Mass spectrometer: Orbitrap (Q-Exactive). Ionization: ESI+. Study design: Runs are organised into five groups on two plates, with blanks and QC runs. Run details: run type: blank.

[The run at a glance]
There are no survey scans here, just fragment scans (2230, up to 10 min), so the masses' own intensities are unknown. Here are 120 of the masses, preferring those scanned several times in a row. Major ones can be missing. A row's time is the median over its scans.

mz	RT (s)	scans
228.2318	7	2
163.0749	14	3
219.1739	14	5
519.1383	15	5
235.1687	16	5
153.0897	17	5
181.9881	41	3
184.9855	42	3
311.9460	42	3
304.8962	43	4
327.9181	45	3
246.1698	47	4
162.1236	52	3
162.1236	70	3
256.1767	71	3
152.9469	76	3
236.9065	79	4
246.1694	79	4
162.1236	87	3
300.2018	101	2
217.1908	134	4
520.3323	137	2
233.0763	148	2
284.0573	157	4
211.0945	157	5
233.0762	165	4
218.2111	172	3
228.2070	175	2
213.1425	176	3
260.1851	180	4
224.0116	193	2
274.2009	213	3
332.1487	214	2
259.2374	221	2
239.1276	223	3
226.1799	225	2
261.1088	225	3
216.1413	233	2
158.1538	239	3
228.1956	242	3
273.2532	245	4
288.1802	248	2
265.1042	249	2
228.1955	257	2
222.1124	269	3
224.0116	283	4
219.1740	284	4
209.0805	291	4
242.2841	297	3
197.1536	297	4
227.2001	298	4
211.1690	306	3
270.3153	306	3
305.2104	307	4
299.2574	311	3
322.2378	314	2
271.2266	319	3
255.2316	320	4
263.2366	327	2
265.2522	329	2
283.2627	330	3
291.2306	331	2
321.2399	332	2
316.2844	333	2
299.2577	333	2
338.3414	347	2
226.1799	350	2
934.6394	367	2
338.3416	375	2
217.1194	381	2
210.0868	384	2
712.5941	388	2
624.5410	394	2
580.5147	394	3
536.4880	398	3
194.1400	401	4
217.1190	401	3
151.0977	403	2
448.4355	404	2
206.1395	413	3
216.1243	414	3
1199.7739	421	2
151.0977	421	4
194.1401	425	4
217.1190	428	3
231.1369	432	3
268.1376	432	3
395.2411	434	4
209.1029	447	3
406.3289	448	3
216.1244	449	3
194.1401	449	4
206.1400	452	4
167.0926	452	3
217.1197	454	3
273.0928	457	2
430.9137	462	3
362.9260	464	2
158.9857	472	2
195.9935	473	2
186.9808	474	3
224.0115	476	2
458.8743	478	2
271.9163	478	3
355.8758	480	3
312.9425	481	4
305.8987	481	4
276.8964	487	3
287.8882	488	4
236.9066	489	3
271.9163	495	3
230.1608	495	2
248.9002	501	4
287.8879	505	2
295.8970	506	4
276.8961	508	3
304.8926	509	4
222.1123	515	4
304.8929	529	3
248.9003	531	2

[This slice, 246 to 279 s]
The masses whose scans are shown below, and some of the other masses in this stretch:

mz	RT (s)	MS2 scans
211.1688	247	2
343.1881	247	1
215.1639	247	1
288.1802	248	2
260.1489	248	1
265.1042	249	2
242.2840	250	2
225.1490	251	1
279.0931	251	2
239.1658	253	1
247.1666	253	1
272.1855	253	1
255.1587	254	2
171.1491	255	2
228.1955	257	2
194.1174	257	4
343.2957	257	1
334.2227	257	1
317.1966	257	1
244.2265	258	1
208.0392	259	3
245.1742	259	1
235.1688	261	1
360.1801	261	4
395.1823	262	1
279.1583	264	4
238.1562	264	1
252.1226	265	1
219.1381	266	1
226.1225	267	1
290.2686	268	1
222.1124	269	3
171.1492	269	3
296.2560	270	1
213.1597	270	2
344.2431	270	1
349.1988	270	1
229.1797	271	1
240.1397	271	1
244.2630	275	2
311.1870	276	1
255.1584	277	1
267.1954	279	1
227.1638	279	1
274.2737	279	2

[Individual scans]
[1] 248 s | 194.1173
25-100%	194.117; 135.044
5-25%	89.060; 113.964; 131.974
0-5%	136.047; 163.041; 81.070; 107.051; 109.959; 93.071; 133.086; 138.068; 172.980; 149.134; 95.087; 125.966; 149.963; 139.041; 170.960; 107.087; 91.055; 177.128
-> The ion is C11H16NO2+. Estimated probability 0.99.
Peak assignments: 81.070 = C6H9+; 135.044 = C8H7O2+; 194.117 = precursor

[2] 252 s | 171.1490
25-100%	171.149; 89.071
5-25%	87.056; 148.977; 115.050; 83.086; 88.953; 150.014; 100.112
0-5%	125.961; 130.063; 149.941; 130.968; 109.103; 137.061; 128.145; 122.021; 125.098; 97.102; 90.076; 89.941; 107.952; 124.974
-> C9H19N2O+; most likely C9H18N2O as [M+H]+. No structure assigned. Estimated probability 0.93.
Ranked candidates for C9H18N2O [M+H]+: 1-Cyclohexyl-3-ethylurea, CCNC(=O)NC1CCCCC1: 13%; none of these: 87%
Peak assignments: 83.086 = C6H11+; 87.056 = C3H7N2O+; 89.071 = C3H9N2O+; 100.112 = C6H14N+; 171.149 = precursor

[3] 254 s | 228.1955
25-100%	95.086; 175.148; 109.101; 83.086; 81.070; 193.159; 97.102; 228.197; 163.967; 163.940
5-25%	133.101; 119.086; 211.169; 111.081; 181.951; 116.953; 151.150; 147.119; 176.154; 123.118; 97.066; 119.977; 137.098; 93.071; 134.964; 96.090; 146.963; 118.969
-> The ion is C13H26NO2+. Estimated probability 1.00. Class: Fatty Acyls.
Peak assignments: 81.070 = C6H9+; 83.086 = C6H11+; 95.086 = C7H11+; 97.066 = C6H9O+; 97.102 = C7H13+; 109.101 = C8H13+; 111.081 = C7H11O+; 119.086 = C9H11+; 133.101 = C10H13+; 175.148 = C13H19+; 193.159 = C13H21O+; 211.169 = C13H23O2+; 228.197 = precursor

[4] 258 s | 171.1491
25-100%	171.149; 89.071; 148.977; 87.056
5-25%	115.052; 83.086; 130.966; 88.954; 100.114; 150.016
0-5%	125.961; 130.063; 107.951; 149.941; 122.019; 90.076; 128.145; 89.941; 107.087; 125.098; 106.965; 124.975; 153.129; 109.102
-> C9H19N2O+; most likely C9H18N2O as [M+H]+. No structure assigned. Estimated probability 0.92.
Ranked candidates for C9H18N2O [M+H]+: 1-Cyclohexyl-3-ethylurea, CCNC(=O)NC1CCCCC1: 13%; none of these: 87%
Peak assignments: 83.086 = C6H11+; 87.056 = C3H7N2O+; 89.071 = C3H9N2O+; 171.149 = precursor

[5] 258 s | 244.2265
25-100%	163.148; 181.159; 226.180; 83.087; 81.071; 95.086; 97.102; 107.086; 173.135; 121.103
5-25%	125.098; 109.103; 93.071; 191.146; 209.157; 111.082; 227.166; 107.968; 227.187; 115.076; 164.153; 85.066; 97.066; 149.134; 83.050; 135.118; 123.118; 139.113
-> Best ion formula, uncertain: C14H30NO2+. Another ion of the same compound would help confirm this.

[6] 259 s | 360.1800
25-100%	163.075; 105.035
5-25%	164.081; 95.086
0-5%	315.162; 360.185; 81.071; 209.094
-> The ion is C20H26NO5+. Another ion of the same compound would help confirm this. Estimated probability 0.94.
Peak assignments: 95.086 = C7H11+; 163.075 = C10H11O2+; 360.185 = precursor

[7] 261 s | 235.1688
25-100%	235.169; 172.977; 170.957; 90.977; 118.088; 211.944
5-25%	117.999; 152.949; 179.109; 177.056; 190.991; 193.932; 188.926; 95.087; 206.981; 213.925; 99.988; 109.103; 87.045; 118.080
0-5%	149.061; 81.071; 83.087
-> The ion is C15H23O2+. A better scan would help confirm this. Some main peaks are unassigned, so the spectrum may be mixed.

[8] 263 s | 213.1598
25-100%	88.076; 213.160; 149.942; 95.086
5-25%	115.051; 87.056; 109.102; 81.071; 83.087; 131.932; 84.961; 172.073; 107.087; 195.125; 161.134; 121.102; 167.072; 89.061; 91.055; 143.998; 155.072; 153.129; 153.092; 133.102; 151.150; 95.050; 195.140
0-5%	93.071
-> C11H21N2O2+; most likely C11H20N2O2 as [M+H]+. No structure assigned. Estimated probability 0.93.
Peak assignments: 87.056 = C3H7N2O+; 88.076 = C4H10NO+; 91.055 = C7H7+; 93.071 = C7H9+; 95.086 = C7H11+; 109.102 = C8H13+; 115.051 = C4H7N2O2+; 121.102 = C9H13+; 133.102 = C10H13+; 153.092 = C9H13O2+; 153.129 = C10H17O+; 195.125 = C11H17NO2+•; 213.160 = precursor

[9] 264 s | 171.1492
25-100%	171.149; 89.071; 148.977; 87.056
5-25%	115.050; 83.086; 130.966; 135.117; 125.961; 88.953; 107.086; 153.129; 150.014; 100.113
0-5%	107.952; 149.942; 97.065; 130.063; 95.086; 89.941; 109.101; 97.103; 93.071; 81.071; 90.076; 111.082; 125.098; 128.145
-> C9H19N2O+; most likely C9H18N2O as [M+H]+. No structure assigned. Estimated probability 0.91.
Ranked candidates for C9H18N2O [M+H]+: 1-Cyclohexyl-3-ethylurea, CCNC(=O)NC1CCCCC1: 13%; none of these: 87%
Peak assignments: 83.086 = C6H11+; 87.056 = C3H7N2O+; 89.071 = C3H9N2O+; 95.086 = C7H11+; 97.065 = C6H9O+; 100.113 = C6H14N+; 107.086 = C8H11+; 109.101 = C8H13+; 171.149 = precursor

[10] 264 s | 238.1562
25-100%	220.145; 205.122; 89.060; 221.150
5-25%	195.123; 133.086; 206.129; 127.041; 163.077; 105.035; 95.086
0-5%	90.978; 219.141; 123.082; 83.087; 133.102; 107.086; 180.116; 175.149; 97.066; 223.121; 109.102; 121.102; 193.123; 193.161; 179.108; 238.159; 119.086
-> Losses from the precursor: H2O to 220.145. Small ions: 89.060 C4H9O2+. Formula: undetermined. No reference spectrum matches.

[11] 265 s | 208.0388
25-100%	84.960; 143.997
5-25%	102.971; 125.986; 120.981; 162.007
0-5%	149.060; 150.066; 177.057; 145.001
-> Likely calcium adduct ion: CaC7H10N3O2+. Estimated probability 0.80.

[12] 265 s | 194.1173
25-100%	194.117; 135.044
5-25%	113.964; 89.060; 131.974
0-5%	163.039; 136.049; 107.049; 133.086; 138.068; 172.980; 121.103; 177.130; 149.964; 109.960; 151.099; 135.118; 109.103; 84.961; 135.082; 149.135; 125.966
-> The ion is C11H16NO2+. Estimated probability 0.99.
Peak assignments: 107.049 = C7H7O+; 135.044 = C8H7O2+; 194.117 = precursor

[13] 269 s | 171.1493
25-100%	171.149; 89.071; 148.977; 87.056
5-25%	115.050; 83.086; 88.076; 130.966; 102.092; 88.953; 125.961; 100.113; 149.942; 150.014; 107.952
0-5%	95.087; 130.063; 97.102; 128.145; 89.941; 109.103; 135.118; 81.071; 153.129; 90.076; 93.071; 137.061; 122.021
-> C9H19N2O+; most likely C9H18N2O as [M+H]+. No structure assigned. Estimated probability 0.91.
Ranked candidates for C9H18N2O [M+H]+: 1-Cyclohexyl-3-ethylurea, CCNC(=O)NC1CCCCC1: 13%; none of these: 87%
Peak assignments: 83.086 = C6H11+; 87.056 = C3H7N2O+; 88.076 = C4H10NO+; 89.071 = C3H9N2O+; 97.102 = C7H13+; 100.113 = C6H14N+; 102.092 = C5H12NO+; 171.149 = precursor

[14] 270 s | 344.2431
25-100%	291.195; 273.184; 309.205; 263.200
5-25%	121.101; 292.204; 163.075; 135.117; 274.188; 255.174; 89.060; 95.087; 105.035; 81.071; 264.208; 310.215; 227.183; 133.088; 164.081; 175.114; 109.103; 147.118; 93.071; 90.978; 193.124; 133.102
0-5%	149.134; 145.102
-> C18H34NO5+; most likely C18H30O5 as [M+NH4]+. No structure assigned.

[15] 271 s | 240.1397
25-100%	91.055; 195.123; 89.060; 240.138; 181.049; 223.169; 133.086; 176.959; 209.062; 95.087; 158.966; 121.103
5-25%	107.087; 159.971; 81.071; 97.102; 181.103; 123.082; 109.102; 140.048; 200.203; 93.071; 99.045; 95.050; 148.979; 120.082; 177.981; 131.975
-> Small ions: 91.055 C7H7+, 89.060 C4H9O2+. Formula: undetermined. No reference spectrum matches.

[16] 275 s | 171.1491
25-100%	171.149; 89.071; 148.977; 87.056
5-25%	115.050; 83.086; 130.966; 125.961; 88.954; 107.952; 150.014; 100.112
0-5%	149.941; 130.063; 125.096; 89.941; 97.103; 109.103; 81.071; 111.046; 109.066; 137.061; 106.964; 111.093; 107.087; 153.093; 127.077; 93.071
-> C9H19N2O+; most likely C9H18N2O as [M+H]+. No structure assigned. Estimated probability 0.91.
Ranked candidates for C9H18N2O [M+H]+: 1-Cyclohexyl-3-ethylurea, CCNC(=O)NC1CCCCC1: 13%; none of these: 87%
Peak assignments: 83.086 = C6H11+; 87.056 = C3H7N2O+; 89.071 = C3H9N2O+; 100.112 = C6H14N+; 125.096 = C8H13O+; 171.149 = precursor

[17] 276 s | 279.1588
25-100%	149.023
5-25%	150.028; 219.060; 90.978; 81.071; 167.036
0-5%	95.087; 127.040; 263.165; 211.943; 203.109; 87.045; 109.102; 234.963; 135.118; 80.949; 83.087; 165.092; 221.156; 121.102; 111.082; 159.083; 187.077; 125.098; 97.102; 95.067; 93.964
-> C16H23O4+; most likely C16H22O4 as [M+H]+. No structure assigned. Estimated probability 0.92. Class: Benzene and substituted derivatives.
Ranked candidates for C16H22O4 [M+H]+: Dibutyl phthalate, CCCCOC(=O)c1ccccc1C(=O)OCCCC: 10%; Diisobutyl phthalate, CC(C)COC(=O)c1ccccc1C(=O)OCC(C)C: 6%; Octyl hydrogen phthalate, CCCCCCCCOC(=O)c1ccccc1C(=O)O: 5%; none of these: 79%
Peak assignments: 81.071 = C6H9+; 95.087 = C7H11+; 149.023 = C8H5O3+

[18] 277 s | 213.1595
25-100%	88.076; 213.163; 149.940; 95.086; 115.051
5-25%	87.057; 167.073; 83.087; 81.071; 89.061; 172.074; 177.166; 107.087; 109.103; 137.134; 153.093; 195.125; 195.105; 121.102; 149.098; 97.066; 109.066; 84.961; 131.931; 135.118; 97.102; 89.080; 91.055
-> Small ions: 121.102 C9H13+, 115.051 C4H7N2O2+, 95.086 C7H11+, 88.076 C4H10NO+. Formula: undetermined. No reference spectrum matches.

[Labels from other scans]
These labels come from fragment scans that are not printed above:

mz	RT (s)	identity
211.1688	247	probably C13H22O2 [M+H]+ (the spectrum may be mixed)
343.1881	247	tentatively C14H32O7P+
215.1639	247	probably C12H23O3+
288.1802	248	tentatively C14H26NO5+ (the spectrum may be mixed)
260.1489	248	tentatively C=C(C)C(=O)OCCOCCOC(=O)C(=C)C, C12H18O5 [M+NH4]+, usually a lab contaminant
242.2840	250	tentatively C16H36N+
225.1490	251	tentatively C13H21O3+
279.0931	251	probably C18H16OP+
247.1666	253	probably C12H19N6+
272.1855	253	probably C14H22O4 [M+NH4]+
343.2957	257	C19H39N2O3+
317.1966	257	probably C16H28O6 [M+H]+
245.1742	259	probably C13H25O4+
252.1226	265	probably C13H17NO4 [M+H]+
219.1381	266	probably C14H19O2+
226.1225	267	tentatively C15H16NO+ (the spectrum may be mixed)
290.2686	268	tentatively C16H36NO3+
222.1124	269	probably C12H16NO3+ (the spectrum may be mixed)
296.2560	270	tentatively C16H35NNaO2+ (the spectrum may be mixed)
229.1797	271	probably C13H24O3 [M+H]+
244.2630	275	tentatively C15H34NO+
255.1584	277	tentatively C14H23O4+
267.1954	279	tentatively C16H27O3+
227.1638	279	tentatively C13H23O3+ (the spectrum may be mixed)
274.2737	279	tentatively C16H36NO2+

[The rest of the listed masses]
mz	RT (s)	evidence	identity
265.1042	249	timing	probably [M+Na]+ of the molecule that gives 260.1489 (tentatively C=C(C)C(=O)OCCOCCOC(=O)C(=C)C), usually a lab contaminant
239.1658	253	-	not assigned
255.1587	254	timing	probably [M+H]+ of the molecule that gives 272.1855 (C14H22O4)
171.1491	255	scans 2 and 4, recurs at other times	probably C9H18N2O [M+H]+ (perhaps background, or a peak's tail)
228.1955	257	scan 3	C13H26NO2+
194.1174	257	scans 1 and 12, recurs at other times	C11H16NO2+ (perhaps background, or a peak's tail)
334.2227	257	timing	probably [M+NH4]+ of the molecule that gives 317.1966 (C16H28O6)
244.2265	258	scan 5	tentatively C14H30NO2+
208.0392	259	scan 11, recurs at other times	probably a calcium adduct ion (perhaps background, or a peak's tail)
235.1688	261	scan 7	probably C15H23O2+ (the spectrum may be mixed)
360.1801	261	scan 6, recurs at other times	probably C20H26NO5+ (perhaps background, or a peak's tail)
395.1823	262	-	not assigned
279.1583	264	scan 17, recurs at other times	probably C16H22O4 [M+H]+ (perhaps background, or a peak's tail)
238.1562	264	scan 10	not assigned
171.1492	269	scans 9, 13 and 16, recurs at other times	probably C9H18N2O [M+H]+ (perhaps background, or a peak's tail)
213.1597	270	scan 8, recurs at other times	probably C11H20N2O2 [M+H]+ (perhaps background, or a peak's tail)
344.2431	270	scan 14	probably C18H30O5 [M+NH4]+
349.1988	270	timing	probably [M+Na]+ of the molecule that gives 344.2431 (C18H30O5)
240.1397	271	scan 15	not assigned
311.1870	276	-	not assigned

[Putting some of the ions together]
- At 248 s, 2 masses probably come from one molecule, tentatively C=C(C)C(=O)OCCOCCOC(=O)C(=C)C (C12H18O5), usually a lab contaminant: 260.1489 [M+NH4]+ and 265.1042 [M+Na]+.
- At 253 s, 2 masses probably come from one molecule, C14H22O4: 272.1855 [M+NH4]+ and 255.1587 [M+H]+.
- At 257 s, 2 masses probably come from one molecule, C16H28O6: 317.1966 [M+H]+ and 334.2227 [M+NH4]+.
- At 270 s, 2 masses probably come from one molecule, C18H30O5: 344.2431 [M+NH4]+ and 349.1988 [M+Na]+.